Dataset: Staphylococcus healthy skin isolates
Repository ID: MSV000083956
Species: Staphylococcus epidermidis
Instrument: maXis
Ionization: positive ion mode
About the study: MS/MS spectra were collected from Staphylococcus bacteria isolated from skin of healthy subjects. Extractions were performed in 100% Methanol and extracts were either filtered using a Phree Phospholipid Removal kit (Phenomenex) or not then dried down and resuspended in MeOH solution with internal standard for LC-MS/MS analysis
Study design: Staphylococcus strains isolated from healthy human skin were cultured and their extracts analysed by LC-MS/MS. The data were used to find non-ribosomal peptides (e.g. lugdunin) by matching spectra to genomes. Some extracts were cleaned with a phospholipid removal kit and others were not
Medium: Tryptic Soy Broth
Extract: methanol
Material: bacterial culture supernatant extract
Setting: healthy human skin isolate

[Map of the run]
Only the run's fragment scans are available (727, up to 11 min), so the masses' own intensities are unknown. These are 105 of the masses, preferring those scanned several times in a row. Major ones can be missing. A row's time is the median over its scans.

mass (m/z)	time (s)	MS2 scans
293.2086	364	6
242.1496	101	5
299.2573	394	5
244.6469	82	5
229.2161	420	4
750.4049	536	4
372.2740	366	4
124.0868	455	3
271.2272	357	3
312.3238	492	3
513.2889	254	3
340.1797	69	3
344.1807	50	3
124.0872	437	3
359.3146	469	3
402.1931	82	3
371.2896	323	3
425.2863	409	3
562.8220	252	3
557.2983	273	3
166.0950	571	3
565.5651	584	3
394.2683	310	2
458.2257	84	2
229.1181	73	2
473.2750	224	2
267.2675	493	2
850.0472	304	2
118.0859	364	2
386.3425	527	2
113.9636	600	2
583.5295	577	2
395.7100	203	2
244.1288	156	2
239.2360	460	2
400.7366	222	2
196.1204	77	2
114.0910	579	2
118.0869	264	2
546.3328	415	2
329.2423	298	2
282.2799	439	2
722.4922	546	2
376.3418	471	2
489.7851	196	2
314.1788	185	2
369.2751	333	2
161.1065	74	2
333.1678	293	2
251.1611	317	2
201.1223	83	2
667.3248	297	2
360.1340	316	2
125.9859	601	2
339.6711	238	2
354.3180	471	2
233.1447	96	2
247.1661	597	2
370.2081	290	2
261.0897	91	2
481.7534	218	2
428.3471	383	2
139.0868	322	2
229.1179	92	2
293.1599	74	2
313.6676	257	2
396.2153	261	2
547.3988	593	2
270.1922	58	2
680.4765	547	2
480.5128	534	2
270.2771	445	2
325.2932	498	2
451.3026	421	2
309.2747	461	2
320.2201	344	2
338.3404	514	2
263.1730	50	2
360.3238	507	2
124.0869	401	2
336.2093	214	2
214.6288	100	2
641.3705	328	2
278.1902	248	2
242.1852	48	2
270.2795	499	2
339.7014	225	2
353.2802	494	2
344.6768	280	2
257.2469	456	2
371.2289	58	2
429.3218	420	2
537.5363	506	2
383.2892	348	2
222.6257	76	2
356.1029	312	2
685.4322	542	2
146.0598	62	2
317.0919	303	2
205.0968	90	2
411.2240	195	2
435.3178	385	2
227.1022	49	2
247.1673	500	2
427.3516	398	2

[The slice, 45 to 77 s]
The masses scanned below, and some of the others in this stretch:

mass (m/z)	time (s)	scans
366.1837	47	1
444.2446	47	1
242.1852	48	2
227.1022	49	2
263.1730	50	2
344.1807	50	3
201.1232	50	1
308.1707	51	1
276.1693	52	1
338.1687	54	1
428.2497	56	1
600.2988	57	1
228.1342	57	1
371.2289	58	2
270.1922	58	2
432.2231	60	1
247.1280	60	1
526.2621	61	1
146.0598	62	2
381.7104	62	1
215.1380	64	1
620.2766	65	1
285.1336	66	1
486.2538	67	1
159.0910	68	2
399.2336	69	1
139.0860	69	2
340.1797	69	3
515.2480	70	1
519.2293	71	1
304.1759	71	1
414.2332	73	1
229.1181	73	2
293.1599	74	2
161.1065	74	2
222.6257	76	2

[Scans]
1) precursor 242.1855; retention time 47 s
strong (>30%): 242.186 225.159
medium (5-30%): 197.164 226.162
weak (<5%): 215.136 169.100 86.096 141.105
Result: C12H24N3O2+; most likely C12H23N3O2 as [M+H]+. No structure assigned. Confidence 0.70.
Assigned peaks: 86.096: C5H12N+; 197.164: C11H21N2O+ loss of CH3NO; 225.159: C12H21N2O2+ loss of NH3; 242.186: C12H24N3O2+ (precursor)
Candidates for C12H23N3O2 [M+H]+, with the chance of each: 3-(4-aminobutyl)-6-(2-methylpropyl)piperazine-2,5-dione, CC(C)CC1NC(=O)C(CCCCN)NC1=O, p=0.40; 3-(4-aminobutyl)-6-[(2S)-butan-2-yl]piperazine-2,5-dione, CCC(C)C1NC(=O)C(CCCCN)NC1=O (in silico), p=0.10; not listed, p=0.50

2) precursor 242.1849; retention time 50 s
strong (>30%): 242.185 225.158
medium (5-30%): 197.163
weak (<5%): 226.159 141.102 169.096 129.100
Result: C12H24N3O2+; most likely C12H23N3O2 as [M+H]+. No structure assigned. Confidence 0.73.
Assigned peaks: 129.100: C6H13N2O+; 141.102: C7H13N2O+; 169.096: C8H13N2O2+ loss of C4H11N; 197.163: C11H21N2O+ loss of CH3NO; 225.158: C12H21N2O2+ loss of NH3; 242.185: C12H24N3O2+ (precursor)
Candidates for C12H23N3O2 [M+H]+, with the chance of each: 3-(4-aminobutyl)-6-(2-methylpropyl)piperazine-2,5-dione, CC(C)CC1NC(=O)C(CCCCN)NC1=O, p=0.40; 3-(4-aminobutyl)-6-[(2S)-butan-2-yl]piperazine-2,5-dione, CCC(C)C1NC(=O)C(CCCCN)NC1=O (in silico), p=0.10; not listed, p=0.50

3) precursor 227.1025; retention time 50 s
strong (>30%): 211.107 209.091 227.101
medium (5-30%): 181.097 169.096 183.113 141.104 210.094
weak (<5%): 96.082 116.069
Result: Tentative composition C10H15N2O4+. May be an in-source fragment. Confidence 0.66.
Assigned peaks: 96.082: C6H10N+; 116.069: C5H10NO2+; 141.104: C7H13N2O+ loss of C3H2O3; 169.096: C8H13N2O2+ loss of C2H2O2; 181.097: C9H13N2O2+ loss of CH2O2; 183.113: C9H15N2O2+ loss of CO2; 209.091: C10H13N2O3+ loss of H2O; 227.101: C10H15N2O4+ (precursor)

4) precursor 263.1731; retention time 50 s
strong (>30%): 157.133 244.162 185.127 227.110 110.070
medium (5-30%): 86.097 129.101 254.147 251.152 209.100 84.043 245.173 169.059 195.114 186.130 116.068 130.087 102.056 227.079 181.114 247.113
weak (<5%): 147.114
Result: Mass differences fit C6H6 to 185.127. Small ions: 102.056 C4H8NO2+, 86.097 C5H12N+.

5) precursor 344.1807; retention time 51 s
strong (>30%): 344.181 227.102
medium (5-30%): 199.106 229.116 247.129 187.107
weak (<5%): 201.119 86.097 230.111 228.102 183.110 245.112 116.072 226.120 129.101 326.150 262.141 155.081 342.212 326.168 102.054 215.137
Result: Tentatively Pro-Glu-Val, CC(C)C(NC(=O)C(CCC(=O)O)NC(=O)C1CCCN1)C(=O)O or a related isomer (C15H25N3O6, [M+H]+). Confidence 0.60.
Assigned peaks: 86.097: C5H12N+; 102.054: C4H8NO2+; 116.072: C5H10NO2+; 129.101: C6H13N2O+; 155.081: C7H11N2O2+; 183.110: C9H15N2O2+; 187.107: C8H15N2O3+; 199.106: C9H15N2O3+; 215.137: C10H19N2O3+; 226.120: C10H16N3O3+; 227.102: C10H15N2O4+; 228.102: C14H14NO2+; 229.116: C10H17N2O4+; 230.111: C9H16N3O4+; 245.112: C10H17N2O5+ loss of C5H9NO; 247.129: C10H19N2O5+ loss of C5H7NO; 326.168: C15H24N3O5+ loss of H2O; 344.181: C15H26N3O6+ (precursor)

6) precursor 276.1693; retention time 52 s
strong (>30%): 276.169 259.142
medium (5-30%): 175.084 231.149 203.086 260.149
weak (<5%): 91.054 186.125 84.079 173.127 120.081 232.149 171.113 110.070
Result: Composition C15H22N3O2+; not identified further. Confidence 0.98.
Assigned peaks: 84.079: C5H10N+; 91.054: C7H7+; 110.070: C5H8N3+; 120.081: C8H10N+; 171.113: C8H15N2O2+; 173.127: C8H17N2O2+; 231.149: C14H19N2O+ loss of CH3NO; 259.142: C15H19N2O2+ loss of NH3; 276.169: C15H22N3O2+ (precursor)

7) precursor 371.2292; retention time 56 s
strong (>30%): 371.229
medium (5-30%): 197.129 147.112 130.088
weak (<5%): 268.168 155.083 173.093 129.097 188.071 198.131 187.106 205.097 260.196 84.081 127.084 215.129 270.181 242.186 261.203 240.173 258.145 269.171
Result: C17H31N4O5+; most likely C17H30N4O5 as [M+H]+. No structure assigned. This scan alone may not settle the call. Confidence 0.77.
Assigned peaks: 84.081: C5H10N+; 130.088: C6H12NO2+; 147.112: C6H15N2O2+; 155.083: C7H11N2O2+; 173.093: C7H13N2O3+; 187.106: C8H15N2O3+; 188.071: C11H10NO2+; 197.129: C10H17N2O2+; 215.129: C11H19O4+; 242.186: C12H24N3O2+; 258.145: C11H20N3O4+; 260.196: C12H26N3O3+; 261.203: C14H29O4+; 270.181: C13H24N3O3+; 371.229: C17H31N4O5+ (precursor)
Candidates for C17H30N4O5 [M+H]+, with the chance of each: Pyroglutamylisoleucyllysine, CCC(C)C(NC(=O)C1CCC(=O)N1)C(=O)NC(CCCCN)C(=O)O, p=0.10; PyroGlu-Leu-Lys, CC(C)CC(NC(=O)C1CCC(=O)N1)C(=O)NC(CCCCN)C(=O)O, p=0.09; not listed, p=0.81

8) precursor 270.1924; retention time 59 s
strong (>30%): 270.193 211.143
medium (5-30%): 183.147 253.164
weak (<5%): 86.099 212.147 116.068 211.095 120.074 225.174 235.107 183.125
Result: Tentative composition C12H24N5O2+. This scan alone may not settle the call. Confidence 0.72.
Assigned peaks: 183.125: C8H15N4O+ loss of C4H9NO; 211.143: C11H19N2O2+ loss of CH5N3; 253.164: C12H21N4O2+ loss of NH3; 270.193: C12H24N5O2+ (precursor)
Candidates for C12H23N5O2 [M+H]+, with the chance of each: cyclo(L-Leu-Arg), CC(C)CC1NC(=O)C(CCCNC(=N)N)NC1=O, p=0.24; CCC(C)C1NC(=O)C(CCCNC(=N)N)NC1=O (in silico), p=0.03; not listed, p=0.73

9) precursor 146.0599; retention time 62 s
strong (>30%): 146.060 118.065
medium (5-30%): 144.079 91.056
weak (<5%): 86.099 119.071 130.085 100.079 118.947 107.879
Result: Composition C9H8NO+; not identified further. This scan alone may not settle the call. Confidence 0.97.
Assigned peaks: 91.056: C7H7+ loss of C2HNO; 118.065: C8H8N+ loss of CO; 146.060: C9H8NO+ (precursor)

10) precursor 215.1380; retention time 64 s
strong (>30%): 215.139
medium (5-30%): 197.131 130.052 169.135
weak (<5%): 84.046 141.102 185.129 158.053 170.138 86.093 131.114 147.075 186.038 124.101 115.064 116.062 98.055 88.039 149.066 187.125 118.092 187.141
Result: Composition C10H19N2O3+; not identified further. This scan alone may not settle the call.

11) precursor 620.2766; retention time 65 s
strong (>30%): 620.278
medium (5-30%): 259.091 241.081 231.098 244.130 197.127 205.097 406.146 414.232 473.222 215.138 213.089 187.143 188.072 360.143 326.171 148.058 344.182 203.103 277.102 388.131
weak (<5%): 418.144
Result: C25H42N5O13+; most likely C25H41N5O13 as [M+H]+. No structure assigned. This scan alone may not settle the call. Confidence 0.91.
Assigned peaks: 187.143: C9H19N2O2+; 188.072: C11H10NO2+; 203.103: C8H15N2O4+; 205.097: C11H13N2O2+; 215.138: C10H19N2O3+; 231.098: C9H15N2O5+; 241.081: C10H13N2O5+; 244.130: C10H18N3O4+; 360.143: C14H22N3O8+; 406.146: C15H24N3O10+; 620.278: C25H42N5O13+ (precursor)

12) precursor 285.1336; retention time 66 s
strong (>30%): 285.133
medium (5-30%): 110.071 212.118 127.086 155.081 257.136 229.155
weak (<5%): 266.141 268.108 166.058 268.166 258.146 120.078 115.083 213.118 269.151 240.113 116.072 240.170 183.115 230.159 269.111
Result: Tentatively CYCLO(-HIS-PHE), O=C1NC(Cc2cnc[nH]2)C(=O)NC1Cc1ccccc1 or a related isomer (C15H16N4O2, [M+H]+). Confidence 0.56.
Assigned peaks: 110.071: C5H8N3+; 116.072: C5H10NO2+; 120.078: C3H10N3O2+; 127.086: C6H11N2O+; 155.081: C7H11N2O2+; 212.118: C13H14N3+ loss of C2H3NO2; 240.113: C14H14N3O+ loss of CH3NO; 257.136: C14H17N4O+ loss of CO; 268.108: C15H14N3O2+ loss of NH3; 285.133: C15H17N4O2+ (precursor)

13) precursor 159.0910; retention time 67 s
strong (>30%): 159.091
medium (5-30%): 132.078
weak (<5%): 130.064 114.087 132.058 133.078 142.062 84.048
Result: Composition C10H11N2+; not identified further. This scan alone may not settle the call.

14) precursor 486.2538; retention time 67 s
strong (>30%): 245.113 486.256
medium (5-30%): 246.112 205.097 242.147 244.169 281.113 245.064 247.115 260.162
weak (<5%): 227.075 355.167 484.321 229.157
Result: C21H36N5O8+; most likely C21H35N5O8 as [M+H]+. No structure assigned. This scan alone may not settle the call. Confidence 0.91.
Assigned peaks: 205.097: C11H13N2O2+; 244.169: C16H22NO+; 245.113: C10H17N2O5+; 246.112: C14H16NO3+; 281.113: C13H17N2O5+; 355.167: C20H23N2O4+; 486.256: C21H36N5O8+ (precursor)
Candidates for C21H35N5O8 [M+H]+, with the chance of each: CC(C)CC(N)C(=O)NC(CCC(N)=O)C(=O)N1CCCC1C(=O)NC(CCC(=O)O)C(=O)O (in silico), p=0.09; CCC(C)C(N)C(=O)NC(CCC(N)=O)C(=O)N1CCCC1C(=O)NC(CCC(=O)O)C(=O)O (in silico), p=0.06; not listed, p=0.85

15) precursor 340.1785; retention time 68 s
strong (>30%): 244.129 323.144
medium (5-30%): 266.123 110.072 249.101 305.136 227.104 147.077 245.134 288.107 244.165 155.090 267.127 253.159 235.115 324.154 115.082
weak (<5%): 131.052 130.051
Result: Tentatively Alogliptin, Cn1c(=O)cc(N2CCCC(N)C2)n(Cc2ccccc2C#N)c1=O or a related isomer (C18H21N5O2, [M+H]+). This scan alone may not settle the call. Confidence 0.55.
Assigned peaks: 227.104: C15H15O2+; 249.101: C16H13N2O+ loss of C2H9N3O; 305.136: C18H17N4O+ loss of H2O + NH3
Candidates for C18H21N5O2 [M+H]+, with the chance of each: Alogliptin, Cn1c(=O)cc(N2CCCC(N)C2)n(Cc2ccccc2C#N)c1=O, p=0.31; not listed, p=0.69

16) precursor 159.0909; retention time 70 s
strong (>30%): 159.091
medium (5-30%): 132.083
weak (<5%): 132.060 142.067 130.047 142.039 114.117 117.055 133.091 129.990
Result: C10H11N2+; most likely C10H10N2 as [M+H]+. No structure assigned.

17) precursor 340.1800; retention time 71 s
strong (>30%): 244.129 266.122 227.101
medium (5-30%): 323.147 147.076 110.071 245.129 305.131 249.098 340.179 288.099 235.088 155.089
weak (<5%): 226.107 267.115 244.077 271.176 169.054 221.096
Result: Tentatively Alogliptin, Cn1c(=O)cc(N2CCCC(N)C2)n(Cc2ccccc2C#N)c1=O or a related isomer (C18H21N5O2, [M+H]+). This scan alone may not settle the call. Confidence 0.53.
Assigned peaks: 110.071: C5H8N3+; 226.107: C12H12N5+; 235.088: C15H11N2O+; 245.129: C14H17N2O2+ loss of C4H5N3; 267.115: C16H15N2O2+ loss of C2H7N3; 323.147: C18H19N4O2+ loss of NH3; 340.179: C18H22N5O2+ (precursor)
Candidates for C18H21N5O2 [M+H]+, with the chance of each: Alogliptin, Cn1c(=O)cc(N2CCCC(N)C2)n(Cc2ccccc2C#N)c1=O, p=0.31; not listed, p=0.69

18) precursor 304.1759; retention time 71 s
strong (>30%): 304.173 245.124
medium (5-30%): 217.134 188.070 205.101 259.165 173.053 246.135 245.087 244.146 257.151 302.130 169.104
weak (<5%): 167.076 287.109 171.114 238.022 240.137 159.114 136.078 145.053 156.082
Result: Tentatively N=C(N)NCCCC1NC(=O)C(Cc2ccccc2)NC1=O or a related isomer (C15H21N5O2, [M+H]+). This scan alone may not settle the call. Confidence 0.59.
Assigned peaks: 156.082: C11H10N+; 159.114: C7H15N2O2+; 171.114: C8H15N2O2+; 188.070: C11H10NO2+; 217.134: C13H17N2O+ loss of C2H5N3O; 244.146: C14H18N3O+ loss of CH4N2O; 246.135: C12H16N5O+ loss of C3H6O; 304.173: C15H22N5O2+ (precursor)

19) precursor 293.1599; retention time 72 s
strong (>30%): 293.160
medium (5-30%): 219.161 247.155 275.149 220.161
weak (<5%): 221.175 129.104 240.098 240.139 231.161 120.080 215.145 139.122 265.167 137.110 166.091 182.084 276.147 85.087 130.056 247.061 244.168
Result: Tentative composition C14H21N4O3+. Confidence 0.78.
Assigned peaks: 120.080: C8H10N+; 139.122: C8H15N2+; 219.161: C12H19N4+ loss of C2H2O3; 221.175: C12H21N4+ loss of C2O3; 231.161: C13H19N4+ loss of CH2O3; 247.155: C13H19N4O+ loss of CH2O2; 265.167: C13H21N4O2+ loss of CO; 275.149: C14H19N4O2+ loss of H2O; 293.160: C14H21N4O3+ (precursor)

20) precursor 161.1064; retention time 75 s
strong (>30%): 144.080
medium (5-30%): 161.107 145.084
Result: C10H13N2+; most likely C10H12N2 as [M+H]+. No structure assigned. Confidence 0.97.
Assigned peaks: 144.080: C10H10N+ loss of NH3; 161.107: C10H13N2+ (precursor)
Candidates for C10H12N2 [M+H]+, with the chance of each: Tryptamine, NCCc1c[nH]c2ccccc12, p=0.20; not listed, p=0.80

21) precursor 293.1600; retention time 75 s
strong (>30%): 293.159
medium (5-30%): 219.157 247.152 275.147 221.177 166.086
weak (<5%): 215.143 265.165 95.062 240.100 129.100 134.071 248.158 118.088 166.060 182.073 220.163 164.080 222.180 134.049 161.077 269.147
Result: Tentative composition C14H21N4O3+. Confidence 0.78.
Assigned peaks: 118.088: C5H12NO2+; 129.100: C6H13N2O+; 134.071: C7H8N3+; 164.080: C8H10N3O+; 166.060: C7H8N3O2+; 166.086: C9H12NO2+; 221.177: C12H21N4+ loss of C2O3; 247.152: C13H19N4O+ loss of CH2O2; 265.165: C13H21N4O2+ loss of CO; 275.147: C14H19N4O2+ loss of H2O; 293.159: C14H21N4O3+ (precursor)

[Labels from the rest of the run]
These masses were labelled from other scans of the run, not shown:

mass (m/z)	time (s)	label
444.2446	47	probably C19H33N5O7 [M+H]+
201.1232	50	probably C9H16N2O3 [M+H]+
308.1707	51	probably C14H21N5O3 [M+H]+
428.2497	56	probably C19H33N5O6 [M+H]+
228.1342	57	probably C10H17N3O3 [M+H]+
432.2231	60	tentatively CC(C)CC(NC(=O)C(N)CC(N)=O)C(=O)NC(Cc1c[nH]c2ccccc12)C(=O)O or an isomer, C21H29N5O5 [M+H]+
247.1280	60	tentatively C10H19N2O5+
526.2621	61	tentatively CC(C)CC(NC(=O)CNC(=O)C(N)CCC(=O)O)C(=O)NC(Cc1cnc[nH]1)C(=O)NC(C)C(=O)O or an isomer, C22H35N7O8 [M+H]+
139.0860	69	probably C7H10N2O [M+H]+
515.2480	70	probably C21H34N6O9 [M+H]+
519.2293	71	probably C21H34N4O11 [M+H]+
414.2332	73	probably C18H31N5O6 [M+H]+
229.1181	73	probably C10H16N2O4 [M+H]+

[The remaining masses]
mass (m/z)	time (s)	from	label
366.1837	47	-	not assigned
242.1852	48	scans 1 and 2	probably C12H23N3O2 [M+H]+
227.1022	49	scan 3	tentatively C10H15N2O4+
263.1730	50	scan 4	not assigned
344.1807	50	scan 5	tentatively Pro-Glu-Val or an isomer, C15H25N3O6 [M+H]+
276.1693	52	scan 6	C15H22N3O2+
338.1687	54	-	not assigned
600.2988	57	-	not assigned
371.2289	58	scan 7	probably C17H30N4O5 [M+H]+
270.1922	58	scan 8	tentatively C12H24N5O2+
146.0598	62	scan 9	probably C9H8NO+
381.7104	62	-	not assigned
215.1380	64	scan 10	probably C10H19N2O3+
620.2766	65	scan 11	probably C25H41N5O13 [M+H]+
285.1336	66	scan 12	tentatively CYCLO(-HIS-PHE) or an isomer, C15H16N4O2 [M+H]+
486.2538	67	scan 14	probably C21H35N5O8 [M+H]+
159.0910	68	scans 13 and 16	probably C10H10N2 [M+H]+
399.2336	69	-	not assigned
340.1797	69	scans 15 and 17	tentatively Alogliptin or an isomer, C18H21N5O2 [M+H]+
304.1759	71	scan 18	tentatively N=C(N)NCCCC1NC(=O)C(Cc2ccccc2)NC1=O or an isomer, C15H21N5O2 [M+H]+
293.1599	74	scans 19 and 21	tentatively C14H21N4O3+
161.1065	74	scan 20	probably C10H12N2 [M+H]+
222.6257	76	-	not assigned